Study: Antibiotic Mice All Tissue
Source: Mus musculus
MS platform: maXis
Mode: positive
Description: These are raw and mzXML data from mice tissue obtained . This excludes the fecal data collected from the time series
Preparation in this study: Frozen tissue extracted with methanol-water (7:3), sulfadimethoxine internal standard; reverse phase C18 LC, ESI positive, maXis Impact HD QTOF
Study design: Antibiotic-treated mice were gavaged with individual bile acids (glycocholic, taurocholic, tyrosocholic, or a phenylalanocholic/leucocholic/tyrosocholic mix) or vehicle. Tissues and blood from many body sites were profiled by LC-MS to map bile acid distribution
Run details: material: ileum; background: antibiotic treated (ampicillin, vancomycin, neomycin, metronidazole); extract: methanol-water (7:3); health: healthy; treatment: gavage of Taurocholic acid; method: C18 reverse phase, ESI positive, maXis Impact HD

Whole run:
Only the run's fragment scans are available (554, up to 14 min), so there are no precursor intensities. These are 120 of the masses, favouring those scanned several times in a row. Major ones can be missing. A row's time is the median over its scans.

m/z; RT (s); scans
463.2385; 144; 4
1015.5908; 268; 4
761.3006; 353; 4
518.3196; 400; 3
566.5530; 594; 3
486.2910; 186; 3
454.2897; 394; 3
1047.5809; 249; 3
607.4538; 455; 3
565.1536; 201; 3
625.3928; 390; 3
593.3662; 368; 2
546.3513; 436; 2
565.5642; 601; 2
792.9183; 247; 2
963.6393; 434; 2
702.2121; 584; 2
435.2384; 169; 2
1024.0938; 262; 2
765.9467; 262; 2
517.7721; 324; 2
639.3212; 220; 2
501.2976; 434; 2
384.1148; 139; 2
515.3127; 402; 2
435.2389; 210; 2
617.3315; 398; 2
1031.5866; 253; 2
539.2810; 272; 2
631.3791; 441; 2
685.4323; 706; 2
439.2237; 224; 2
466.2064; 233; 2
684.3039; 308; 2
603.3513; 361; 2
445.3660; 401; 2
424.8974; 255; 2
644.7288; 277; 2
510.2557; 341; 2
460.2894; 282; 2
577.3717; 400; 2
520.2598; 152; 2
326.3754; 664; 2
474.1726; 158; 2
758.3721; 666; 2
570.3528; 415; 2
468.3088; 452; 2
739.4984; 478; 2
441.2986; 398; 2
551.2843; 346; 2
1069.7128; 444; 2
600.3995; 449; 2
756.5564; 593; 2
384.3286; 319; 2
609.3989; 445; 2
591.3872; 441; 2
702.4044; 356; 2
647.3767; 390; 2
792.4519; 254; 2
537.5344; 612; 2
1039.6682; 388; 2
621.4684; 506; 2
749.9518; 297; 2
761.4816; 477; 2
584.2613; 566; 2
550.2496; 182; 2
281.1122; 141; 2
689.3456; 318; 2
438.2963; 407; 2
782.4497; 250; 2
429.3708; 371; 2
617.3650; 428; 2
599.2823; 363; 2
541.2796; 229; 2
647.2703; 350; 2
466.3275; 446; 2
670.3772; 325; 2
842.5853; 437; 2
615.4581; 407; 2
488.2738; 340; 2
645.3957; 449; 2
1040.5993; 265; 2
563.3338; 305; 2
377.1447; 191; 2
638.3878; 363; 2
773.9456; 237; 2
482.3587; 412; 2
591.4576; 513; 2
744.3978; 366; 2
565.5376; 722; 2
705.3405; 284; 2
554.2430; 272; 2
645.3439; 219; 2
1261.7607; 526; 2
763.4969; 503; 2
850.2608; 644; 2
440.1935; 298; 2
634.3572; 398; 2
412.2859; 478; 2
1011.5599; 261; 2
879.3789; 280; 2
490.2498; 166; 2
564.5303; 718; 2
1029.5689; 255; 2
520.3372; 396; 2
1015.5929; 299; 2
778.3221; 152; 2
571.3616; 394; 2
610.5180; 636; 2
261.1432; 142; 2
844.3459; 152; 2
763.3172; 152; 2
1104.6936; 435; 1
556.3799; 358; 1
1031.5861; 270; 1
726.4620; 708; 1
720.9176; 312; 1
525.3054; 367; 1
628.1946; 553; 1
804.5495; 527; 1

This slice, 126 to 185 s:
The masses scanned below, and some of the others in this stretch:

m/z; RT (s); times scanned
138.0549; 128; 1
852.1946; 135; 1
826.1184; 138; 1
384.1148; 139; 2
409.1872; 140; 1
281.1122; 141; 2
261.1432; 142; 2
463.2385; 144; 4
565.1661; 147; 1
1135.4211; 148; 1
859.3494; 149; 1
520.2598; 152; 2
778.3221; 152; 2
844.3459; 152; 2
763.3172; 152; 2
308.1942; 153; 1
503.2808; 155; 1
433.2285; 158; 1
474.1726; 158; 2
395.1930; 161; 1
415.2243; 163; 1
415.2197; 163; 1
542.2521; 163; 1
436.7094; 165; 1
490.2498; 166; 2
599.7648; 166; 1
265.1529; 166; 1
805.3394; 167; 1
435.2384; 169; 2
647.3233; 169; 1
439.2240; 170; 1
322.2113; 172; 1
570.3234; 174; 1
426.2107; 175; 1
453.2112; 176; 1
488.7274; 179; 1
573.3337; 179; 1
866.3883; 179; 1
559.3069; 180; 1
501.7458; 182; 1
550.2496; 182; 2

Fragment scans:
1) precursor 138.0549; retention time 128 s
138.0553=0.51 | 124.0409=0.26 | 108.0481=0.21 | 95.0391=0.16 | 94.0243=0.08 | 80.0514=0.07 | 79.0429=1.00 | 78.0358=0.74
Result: Tentative composition C7H8NO2+. This spectrum alone may not be enough to confirm it.

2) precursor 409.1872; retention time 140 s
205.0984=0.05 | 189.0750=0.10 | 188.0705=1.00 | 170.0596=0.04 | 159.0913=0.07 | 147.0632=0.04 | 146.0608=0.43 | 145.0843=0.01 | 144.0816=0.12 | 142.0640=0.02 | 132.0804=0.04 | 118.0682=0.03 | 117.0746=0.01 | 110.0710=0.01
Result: Ion formula C22H25N4O4+; adduct and structure open. (p = 0.99). Class: Indoles and derivatives.
Peaks: 188.0705 C11H10NO2+; 170.0596 C11H8NO+; 159.0913 C10H11N2+; 132.0804 C9H10N+

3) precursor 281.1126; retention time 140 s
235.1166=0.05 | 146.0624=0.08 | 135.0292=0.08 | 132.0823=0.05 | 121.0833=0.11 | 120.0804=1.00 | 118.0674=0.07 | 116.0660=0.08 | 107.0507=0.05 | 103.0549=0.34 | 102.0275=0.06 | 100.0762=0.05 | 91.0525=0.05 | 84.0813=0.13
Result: C13H17N2O5+; most likely C13H16N2O5 as [M+H]+. No structure assigned. A better scan would help confirm this. (p = 0.86).
Candidates for C13H16N2O5 [M+H]+, with the chance of each: 0.33 H-phe-asp-oh, NC(Cc1ccccc1)C(=O)NC(CC(=O)O)C(=O)O; 0.11 Asp-Phe, NC(CC(=O)O)C(=O)NC(Cc1ccccc1)C(=O)O; 0.56 something else
Peaks: 135.0292 C4H7O5+; 120.0804 C8H10N+; 103.0549 C8H7+; 100.0762 C5H10NO+; 84.0813 C5H10N+

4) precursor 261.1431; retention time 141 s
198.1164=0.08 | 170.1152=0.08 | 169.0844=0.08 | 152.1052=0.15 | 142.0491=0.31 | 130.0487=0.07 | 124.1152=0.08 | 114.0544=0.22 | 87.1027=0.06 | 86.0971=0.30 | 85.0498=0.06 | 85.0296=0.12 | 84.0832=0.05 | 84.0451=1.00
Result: Likely CC(C)CC(NC(CCC(N)=O)C(=O)O)C(=O)O or a close isomer (C11H20N2O5, [M+H]+). (p = 0.72). Class: Carboxylic acids and derivatives. A better scan would help confirm this.
Peaks: 142.0491 C6H8NO3+; 130.0487 C5H8NO3+; 114.0544 C5H8NO2+; 86.0971 C5H12N+; 84.0451 C4H6NO+

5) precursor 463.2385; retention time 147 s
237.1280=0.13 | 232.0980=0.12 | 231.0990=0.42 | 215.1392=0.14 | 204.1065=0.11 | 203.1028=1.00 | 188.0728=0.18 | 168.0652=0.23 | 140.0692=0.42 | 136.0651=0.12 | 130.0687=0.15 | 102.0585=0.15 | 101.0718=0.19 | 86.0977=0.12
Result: Fragments with one fitting formula: 168.0652 C8H10NO3+. No formula scored well. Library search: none.

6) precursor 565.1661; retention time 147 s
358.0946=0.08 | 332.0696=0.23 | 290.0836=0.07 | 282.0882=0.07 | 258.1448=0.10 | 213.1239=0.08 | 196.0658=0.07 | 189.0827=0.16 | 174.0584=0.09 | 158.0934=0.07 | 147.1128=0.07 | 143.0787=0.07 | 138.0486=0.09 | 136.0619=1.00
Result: Tentative composition C20H26N10O8P+. (p = 0.56).
Candidates for C20H25N10O8P [M+H]+, with the chance of each: 0.22 dApdA, Nc1ncnc2c1ncn2C1CC(O)C(COP(=O)(O)OC2CC(n3cnc4c(N)ncnc43)OC2CO)O1; 0.05 Cc1cn(C2CC(N=[N+]=[N-])C(COP(=O)(O)OCC3CCC(n4cnc5c(N)ncnc54)O3)O2)c(=O)[nH]c1=O; 0.05 Nc1ncnc2c1ncn2C1CC(O)C(COP(=O)(O)OCC2OC(n3cnc4c(N)ncnc43)CC2O)O1; 0.68 something else
Peaks: 147.1128 C6H15N2O2+; 136.0619 C5H6N5+

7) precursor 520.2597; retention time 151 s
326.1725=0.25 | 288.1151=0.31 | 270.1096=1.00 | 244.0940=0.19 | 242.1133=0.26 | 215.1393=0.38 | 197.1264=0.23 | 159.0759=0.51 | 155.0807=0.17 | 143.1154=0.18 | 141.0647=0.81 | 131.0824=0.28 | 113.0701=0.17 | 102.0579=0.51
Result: C21H38N5O10+; most likely C21H37N5O10 as [M+H]+. No structure assigned. (p = 0.78).
Peaks: 288.1151 C6H18N5O8+; 242.1133 C10H16N3O4+; 215.1393 C10H19N2O3+; 197.1264 C8H15N5O+•; 159.0759 C6H11N2O3+; 155.0807 C7H11N2O2+; 141.0647 C6H9N2O2+; 113.0701 C5H9N2O+

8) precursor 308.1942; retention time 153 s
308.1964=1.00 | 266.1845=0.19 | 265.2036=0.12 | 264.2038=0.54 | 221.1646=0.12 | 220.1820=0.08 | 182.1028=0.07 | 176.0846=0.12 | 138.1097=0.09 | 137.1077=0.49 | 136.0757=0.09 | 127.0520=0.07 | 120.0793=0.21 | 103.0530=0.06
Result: Tentative composition C16H26N3O3+. A better scan would help confirm this.

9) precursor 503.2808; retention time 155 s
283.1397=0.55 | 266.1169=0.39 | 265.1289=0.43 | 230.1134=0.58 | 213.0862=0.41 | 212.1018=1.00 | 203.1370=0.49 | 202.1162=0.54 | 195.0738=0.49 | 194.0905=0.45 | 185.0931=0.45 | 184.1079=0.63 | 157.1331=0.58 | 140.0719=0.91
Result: C21H39N6O8+; most likely C21H38N6O8 as [M+H]+. No structure assigned. (p = 0.84). Class: Carboxylic acids and derivatives.
Candidates for C21H38N6O8 [M+H]+, with the chance of each: 0.13 CC(C)CC(NC(=O)C(C)NC(=O)C(NC(=O)C(N)CCC(N)=O)C(C)O)C(=O)NC(C)C(=O)O (in silico); 0.87 something else
Peaks: 283.1397 C12H19N4O4+; 266.1169 C17H16NO2+; 230.1134 C9H16N3O4+; 213.0862 C9H13N2O4+; 212.1018 C9H14N3O3+; 194.0905 C7H10N6O+•; 184.1079 C8H14N3O2+; 157.1331 C8H17N2O+

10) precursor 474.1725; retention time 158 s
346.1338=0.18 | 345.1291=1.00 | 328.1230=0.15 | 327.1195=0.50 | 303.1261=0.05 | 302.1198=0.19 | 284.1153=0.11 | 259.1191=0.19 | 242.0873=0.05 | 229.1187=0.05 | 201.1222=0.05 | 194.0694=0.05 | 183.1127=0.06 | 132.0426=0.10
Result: Likely Folinic acid, Nc1nc(=O)c2c([nH]1)NCC(CNc1ccc(C(=O)NC(CCC(=O)O)C(=O)O)cc1)N2C=O (C20H23N7O7, [M+H]+). (p = 0.73). Class: Carboxylic acids and derivatives.
Candidates for C20H23N7O7 [M+H]+, with the chance of each: 0.73 Folinic acid, Nc1nc(=O)c2c([nH]1)NCC(CNc1ccc(C(=O)NC(CCC(=O)O)C(=O)O)cc1)N2C=O; 0.05 CN1C(=O)c2nc(N)nc(=O)n2CC1CNc1ccc(C(=O)NC(CCC(=O)O)C(=O)O)cc1; 0.03 10-Formyltetrahydrofolate, Nc1nc2c(c(=O)[nH]1)NC(CN(C=O)c1ccc(C(=O)NC(CCC(=O)O)C(=O)O)cc1)CN2; 0.19 something else
Peaks: 345.1291 C15H17N6O4+; 302.1198 C9H16N7O5+; 284.1153 C16H16N2O3+•; 259.1191 C13H15N4O2+; 242.0873 C8H12N5O4+; 201.1222 C9H17N2O3+; 183.1127 C9H15N2O2+; 132.0426 C6H4N4+•

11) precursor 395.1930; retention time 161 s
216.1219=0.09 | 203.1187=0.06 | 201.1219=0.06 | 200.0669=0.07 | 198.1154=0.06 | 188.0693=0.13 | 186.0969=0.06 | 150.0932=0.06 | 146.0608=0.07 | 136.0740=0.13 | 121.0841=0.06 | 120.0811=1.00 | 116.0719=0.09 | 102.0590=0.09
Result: C18H27N4O6+; most likely C18H26N4O6 as [M+H]+. No structure assigned. (p = 0.90). Class: Polypeptides. A better scan would help confirm this.
Candidates for C18H26N4O6 [M+H]+, with the chance of each: 0.16 CC(NC(=O)C(Cc1ccccc1)NC(=O)C(NC(=O)CN)C(C)O)C(=O)O (in silico); 0.84 something else
Peaks: 216.1219 C10H18NO4+; 201.1219 C9H17N2O3+; 200.0669 C7H10N3O4+; 188.0693 C11H10NO2+; 136.0740 C6H8N4+•; 120.0811 C8H10N+

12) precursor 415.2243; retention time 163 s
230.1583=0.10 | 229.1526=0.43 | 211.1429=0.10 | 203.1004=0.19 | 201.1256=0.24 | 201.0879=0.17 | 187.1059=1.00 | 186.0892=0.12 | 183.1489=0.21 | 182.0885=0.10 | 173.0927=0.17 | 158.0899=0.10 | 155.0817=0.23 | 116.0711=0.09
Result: Fragments with one fitting formula: 116.0711 C5H10NO2+. No formula scored well. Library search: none.

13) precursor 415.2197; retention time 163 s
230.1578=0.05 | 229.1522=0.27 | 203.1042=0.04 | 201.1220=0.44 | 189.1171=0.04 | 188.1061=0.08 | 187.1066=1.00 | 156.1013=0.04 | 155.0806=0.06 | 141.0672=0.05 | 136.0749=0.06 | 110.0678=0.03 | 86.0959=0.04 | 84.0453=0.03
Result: Tentative composition C18H31N4O7+. A better scan would help confirm this. (p = 0.71).
Peaks: 201.1220 C9H17N2O3+; 188.1061 C12H14NO+; 187.1066 C8H15N2O3+; 156.1013 C8H14NO2+; 155.0806 C7H11N2O2+; 136.0749 C8H10NO+; 86.0959 C5H12N+

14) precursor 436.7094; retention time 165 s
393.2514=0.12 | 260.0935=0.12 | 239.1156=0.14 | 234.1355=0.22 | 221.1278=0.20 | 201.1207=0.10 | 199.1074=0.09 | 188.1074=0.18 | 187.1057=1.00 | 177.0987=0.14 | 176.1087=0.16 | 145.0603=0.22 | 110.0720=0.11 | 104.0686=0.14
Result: Fragments with one fitting formula: 145.0603 C5H9N2O3+. No formula scored well. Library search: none.

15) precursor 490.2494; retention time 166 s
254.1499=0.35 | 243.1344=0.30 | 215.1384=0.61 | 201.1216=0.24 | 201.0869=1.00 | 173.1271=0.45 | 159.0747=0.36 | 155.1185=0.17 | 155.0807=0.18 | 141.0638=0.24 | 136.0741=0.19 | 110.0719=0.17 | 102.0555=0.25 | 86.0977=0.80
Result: C20H36N5O9+; most likely C20H35N5O9 as [M+H]+. No structure assigned. (p = 0.90).
Candidates for C20H35N5O9 [M+H]+, with the chance of each: 0.11 CC(C)CC(NC(=O)C(CO)NC(=O)C(C)N)C(=O)NC(CCC(=O)O)C(=O)NC(C)C(=O)O (in silico); 0.03 CCC(C)C(NC(=O)C(N)CO)C(=O)NC(CCC(=O)O)C(=O)NC(C)C(=O)NC(C)C(=O)O (in silico); 0.86 something else
Peaks: 254.1499 C12H20N3O3+; 243.1344 C11H19N2O4+; 215.1384 C10H19N2O3+; 201.0869 C8H13N2O4+; 155.0807 C7H11N2O2+; 136.0741 C6H8N4+•; 102.0555 C4H8NO2+

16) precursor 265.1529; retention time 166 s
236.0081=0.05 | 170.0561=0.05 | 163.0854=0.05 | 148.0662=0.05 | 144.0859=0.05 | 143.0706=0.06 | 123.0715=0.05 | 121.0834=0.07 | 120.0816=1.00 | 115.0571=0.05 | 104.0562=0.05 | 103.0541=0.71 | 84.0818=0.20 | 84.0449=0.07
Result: Ion formula C14H21N2O3+; adduct and structure open. A better scan would help confirm this.

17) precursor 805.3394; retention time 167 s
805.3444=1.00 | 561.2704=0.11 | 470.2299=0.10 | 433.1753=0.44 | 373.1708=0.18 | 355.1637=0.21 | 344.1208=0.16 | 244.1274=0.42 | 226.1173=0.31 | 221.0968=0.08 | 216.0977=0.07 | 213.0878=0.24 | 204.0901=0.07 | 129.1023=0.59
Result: Fragments with one fitting formula: 129.1023 C6H13N2O+. No formula scored well. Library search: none.

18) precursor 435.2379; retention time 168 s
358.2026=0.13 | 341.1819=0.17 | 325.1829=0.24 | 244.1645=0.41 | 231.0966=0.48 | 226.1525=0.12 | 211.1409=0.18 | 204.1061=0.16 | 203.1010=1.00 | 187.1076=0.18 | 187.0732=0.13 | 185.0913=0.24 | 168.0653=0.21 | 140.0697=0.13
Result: Fragments with one fitting formula: 168.0653 C8H10NO3+. No formula scored well. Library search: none.

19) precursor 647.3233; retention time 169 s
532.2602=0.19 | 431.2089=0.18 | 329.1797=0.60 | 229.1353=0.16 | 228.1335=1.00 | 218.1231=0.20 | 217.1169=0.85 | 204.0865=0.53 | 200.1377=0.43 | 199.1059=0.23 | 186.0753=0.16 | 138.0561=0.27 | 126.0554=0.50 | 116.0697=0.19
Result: C27H47N6O12+; most likely C27H46N6O12 as [M+H]+. No structure assigned. (p = 0.96).
Candidates for C27H46N6O12 [M+H]+, with the chance of each: 0.14 CC(=O)NC1C(NC(=O)CC(N)C(=O)NC(CC(C)C)C(=O)NC(C(=O)N2CCCC2C(=O)O)C(C)O)OC(CO)C(O)C1O (in silico); 0.86 something else
Peaks: 532.2602 C22H38N5O10+; 228.1335 C10H18N3O3+; 217.1169 C9H17N2O4+; 199.1059 C7H13N5O2+•; 186.0753 C8H12NO4+; 126.0554 C6H8NO2+; 116.0697 C5H10NO2+

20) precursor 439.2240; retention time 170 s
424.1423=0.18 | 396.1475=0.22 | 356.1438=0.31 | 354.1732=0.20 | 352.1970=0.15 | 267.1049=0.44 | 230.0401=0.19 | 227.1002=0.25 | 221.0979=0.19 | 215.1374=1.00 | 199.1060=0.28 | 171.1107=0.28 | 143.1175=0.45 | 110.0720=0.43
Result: Fragments with one fitting formula: 143.1175 C7H15N2O+. No formula scored well. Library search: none.

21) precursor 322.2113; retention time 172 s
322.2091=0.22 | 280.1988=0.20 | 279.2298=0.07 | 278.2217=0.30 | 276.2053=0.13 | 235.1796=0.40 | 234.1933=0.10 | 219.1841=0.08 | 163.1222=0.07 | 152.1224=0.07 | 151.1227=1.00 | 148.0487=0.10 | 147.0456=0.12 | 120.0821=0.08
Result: Tentative composition C17H28N3O3+. A better scan would help confirm this. (p = 0.73).
Peaks: 322.2091 precursor; 278.2217 C16H28N3O+; 276.2053 C16H26N3O+; 235.1796 C14H23N2O+; 219.1841 C14H23N2+; 163.1222 C10H15N2+; 151.1227 C9H15N2+

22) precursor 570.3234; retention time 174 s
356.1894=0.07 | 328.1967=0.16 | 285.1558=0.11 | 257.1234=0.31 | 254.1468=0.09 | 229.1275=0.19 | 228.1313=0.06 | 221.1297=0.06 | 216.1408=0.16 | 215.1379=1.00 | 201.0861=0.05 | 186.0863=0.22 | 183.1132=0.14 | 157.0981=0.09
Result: C25H44N7O8+; most likely C25H43N7O8 as [M+H]+. No structure assigned. (p = 0.73).
Peaks: 285.1558 C12H21N4O4+; 229.1275 C7H15N7O2+•; 215.1379 C10H19N2O3+; 201.0861 C8H13N2O4+; 186.0863 C7H12N3O3+; 183.1132 C9H15N2O2+

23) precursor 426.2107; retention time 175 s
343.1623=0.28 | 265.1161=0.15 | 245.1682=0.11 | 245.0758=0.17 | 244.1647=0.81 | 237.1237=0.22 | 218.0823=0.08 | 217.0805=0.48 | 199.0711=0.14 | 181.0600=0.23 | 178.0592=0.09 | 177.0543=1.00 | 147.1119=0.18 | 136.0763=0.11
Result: Fragments with one fitting formula: 147.1119 C6H15N2O2+. No formula scored well. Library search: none.

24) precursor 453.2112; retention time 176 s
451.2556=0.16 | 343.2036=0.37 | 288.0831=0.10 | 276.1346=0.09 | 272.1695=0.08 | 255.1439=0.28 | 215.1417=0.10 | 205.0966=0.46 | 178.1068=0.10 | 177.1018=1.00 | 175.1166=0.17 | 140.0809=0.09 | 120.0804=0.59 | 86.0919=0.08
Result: Tentative composition C24H29N4O5+. A better scan would help confirm this. (p = 0.74).
Peaks: 343.2036 C23H25N3+•; 255.1439 C11H19N4O3+; 215.1417 C15H19O+; 205.0966 C11H13N2O2+; 177.1018 C10H13N2O+; 140.0809 C6H10N3O+; 120.0804 C8H10N+

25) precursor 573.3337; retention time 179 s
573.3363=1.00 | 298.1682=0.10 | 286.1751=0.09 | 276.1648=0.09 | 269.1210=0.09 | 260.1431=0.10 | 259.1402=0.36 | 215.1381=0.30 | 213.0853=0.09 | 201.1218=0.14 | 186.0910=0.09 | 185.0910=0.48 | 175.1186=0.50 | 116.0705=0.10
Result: Fragments with one fitting formula: 116.0705 C5H10NO2+. No formula scored well. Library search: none.

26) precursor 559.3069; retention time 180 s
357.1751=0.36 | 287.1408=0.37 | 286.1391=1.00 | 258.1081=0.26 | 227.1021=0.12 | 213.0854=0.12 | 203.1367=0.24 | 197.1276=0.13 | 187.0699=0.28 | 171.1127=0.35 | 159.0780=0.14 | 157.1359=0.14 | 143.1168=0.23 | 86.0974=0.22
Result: Tentative composition C24H43N6O9+. (p = 0.52).
Candidates for C24H42N6O9 [M+H]+, with the chance of each: 0.11 CCC(C)C(NC(=O)CN)C(=O)NCC(=O)NC(CCC(=O)O)C(=O)NC(C(=O)NC(C)C(=O)O)C(C)CC (in silico); 0.89 something else
Peaks: 357.1751 C15H25N4O6+; 286.1391 C12H20N3O5+; 258.1081 C10H16N3O5+; 197.1276 C10H17N2O2+; 187.0699 C7H11N2O4+; 171.1127 C8H15N2O2+; 159.0780 C9H9N3+•; 143.1168 C7H15N2O+

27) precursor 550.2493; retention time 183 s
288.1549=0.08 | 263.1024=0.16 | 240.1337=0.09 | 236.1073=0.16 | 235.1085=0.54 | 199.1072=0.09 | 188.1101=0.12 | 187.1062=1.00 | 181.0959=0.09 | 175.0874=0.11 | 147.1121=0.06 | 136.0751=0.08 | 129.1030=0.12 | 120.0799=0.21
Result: C25H36N5O9+; most likely C25H35N5O9 as [M+H]+. No structure assigned. (p = 0.91). Class: Polypeptides.
Candidates for C25H35N5O9 [M+H]+, with the chance of each: 0.21 CC(NC(=O)C1CCCN1C(=O)C(NC(=O)C(Cc1ccccc1)NC(=O)C(N)CC(=O)O)C(C)O)C(=O)O (in silico); 0.79 something else
Peaks: 288.1549 C12H22N3O5+; 263.1024 C13H15N2O4+; 240.1337 C11H18N3O3+; 236.1073 C16H14NO+; 235.1085 C15H13N3+•; 199.1072 C9H15N2O3+; 181.0959 C9H13N2O2+; 147.1121 C6H15N2O2+; 136.0751 C8H10NO+; 120.0799 C8H10N+

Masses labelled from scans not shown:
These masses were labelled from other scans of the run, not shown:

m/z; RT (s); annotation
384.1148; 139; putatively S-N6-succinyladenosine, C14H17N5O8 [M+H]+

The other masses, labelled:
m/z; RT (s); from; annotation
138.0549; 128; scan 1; tentatively C7H8NO2+
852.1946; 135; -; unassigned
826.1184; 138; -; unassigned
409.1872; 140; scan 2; C22H25N4O4+
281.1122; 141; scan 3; probably C13H16N2O5 [M+H]+
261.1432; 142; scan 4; likely CC(C)CC(NC(CCC(N)=O)C(=O)O)C(=O)O or an isomer, C11H20N2O5 [M+H]+
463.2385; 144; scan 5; unassigned
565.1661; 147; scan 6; tentatively C20H26N10O8P+
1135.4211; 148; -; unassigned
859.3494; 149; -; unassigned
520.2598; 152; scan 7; probably C21H37N5O10 [M+H]+
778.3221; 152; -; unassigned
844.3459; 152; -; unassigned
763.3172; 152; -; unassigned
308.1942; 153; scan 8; tentatively C16H26N3O3+
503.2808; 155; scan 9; probably C21H38N6O8 [M+H]+
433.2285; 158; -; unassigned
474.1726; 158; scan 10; likely Folinic acid, C20H23N7O7 [M+H]+
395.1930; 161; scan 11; probably C18H26N4O6 [M+H]+
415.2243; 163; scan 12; unassigned
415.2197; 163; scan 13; tentatively C18H31N4O7+
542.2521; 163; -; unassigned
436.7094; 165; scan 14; unassigned
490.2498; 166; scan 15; probably C20H35N5O9 [M+H]+
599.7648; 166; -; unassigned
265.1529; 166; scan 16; probably C14H21N2O3+
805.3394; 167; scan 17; unassigned
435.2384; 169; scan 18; unassigned
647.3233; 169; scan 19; probably C27H46N6O12 [M+H]+
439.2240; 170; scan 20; unassigned
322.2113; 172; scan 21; tentatively C17H28N3O3+
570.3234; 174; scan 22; probably C25H43N7O8 [M+H]+
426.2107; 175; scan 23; unassigned
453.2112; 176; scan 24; tentatively C24H29N4O5+
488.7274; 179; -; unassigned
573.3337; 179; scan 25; unassigned
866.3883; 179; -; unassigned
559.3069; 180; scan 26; tentatively C24H43N6O9+
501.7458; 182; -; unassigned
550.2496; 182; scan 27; probably C25H35N5O9 [M+H]+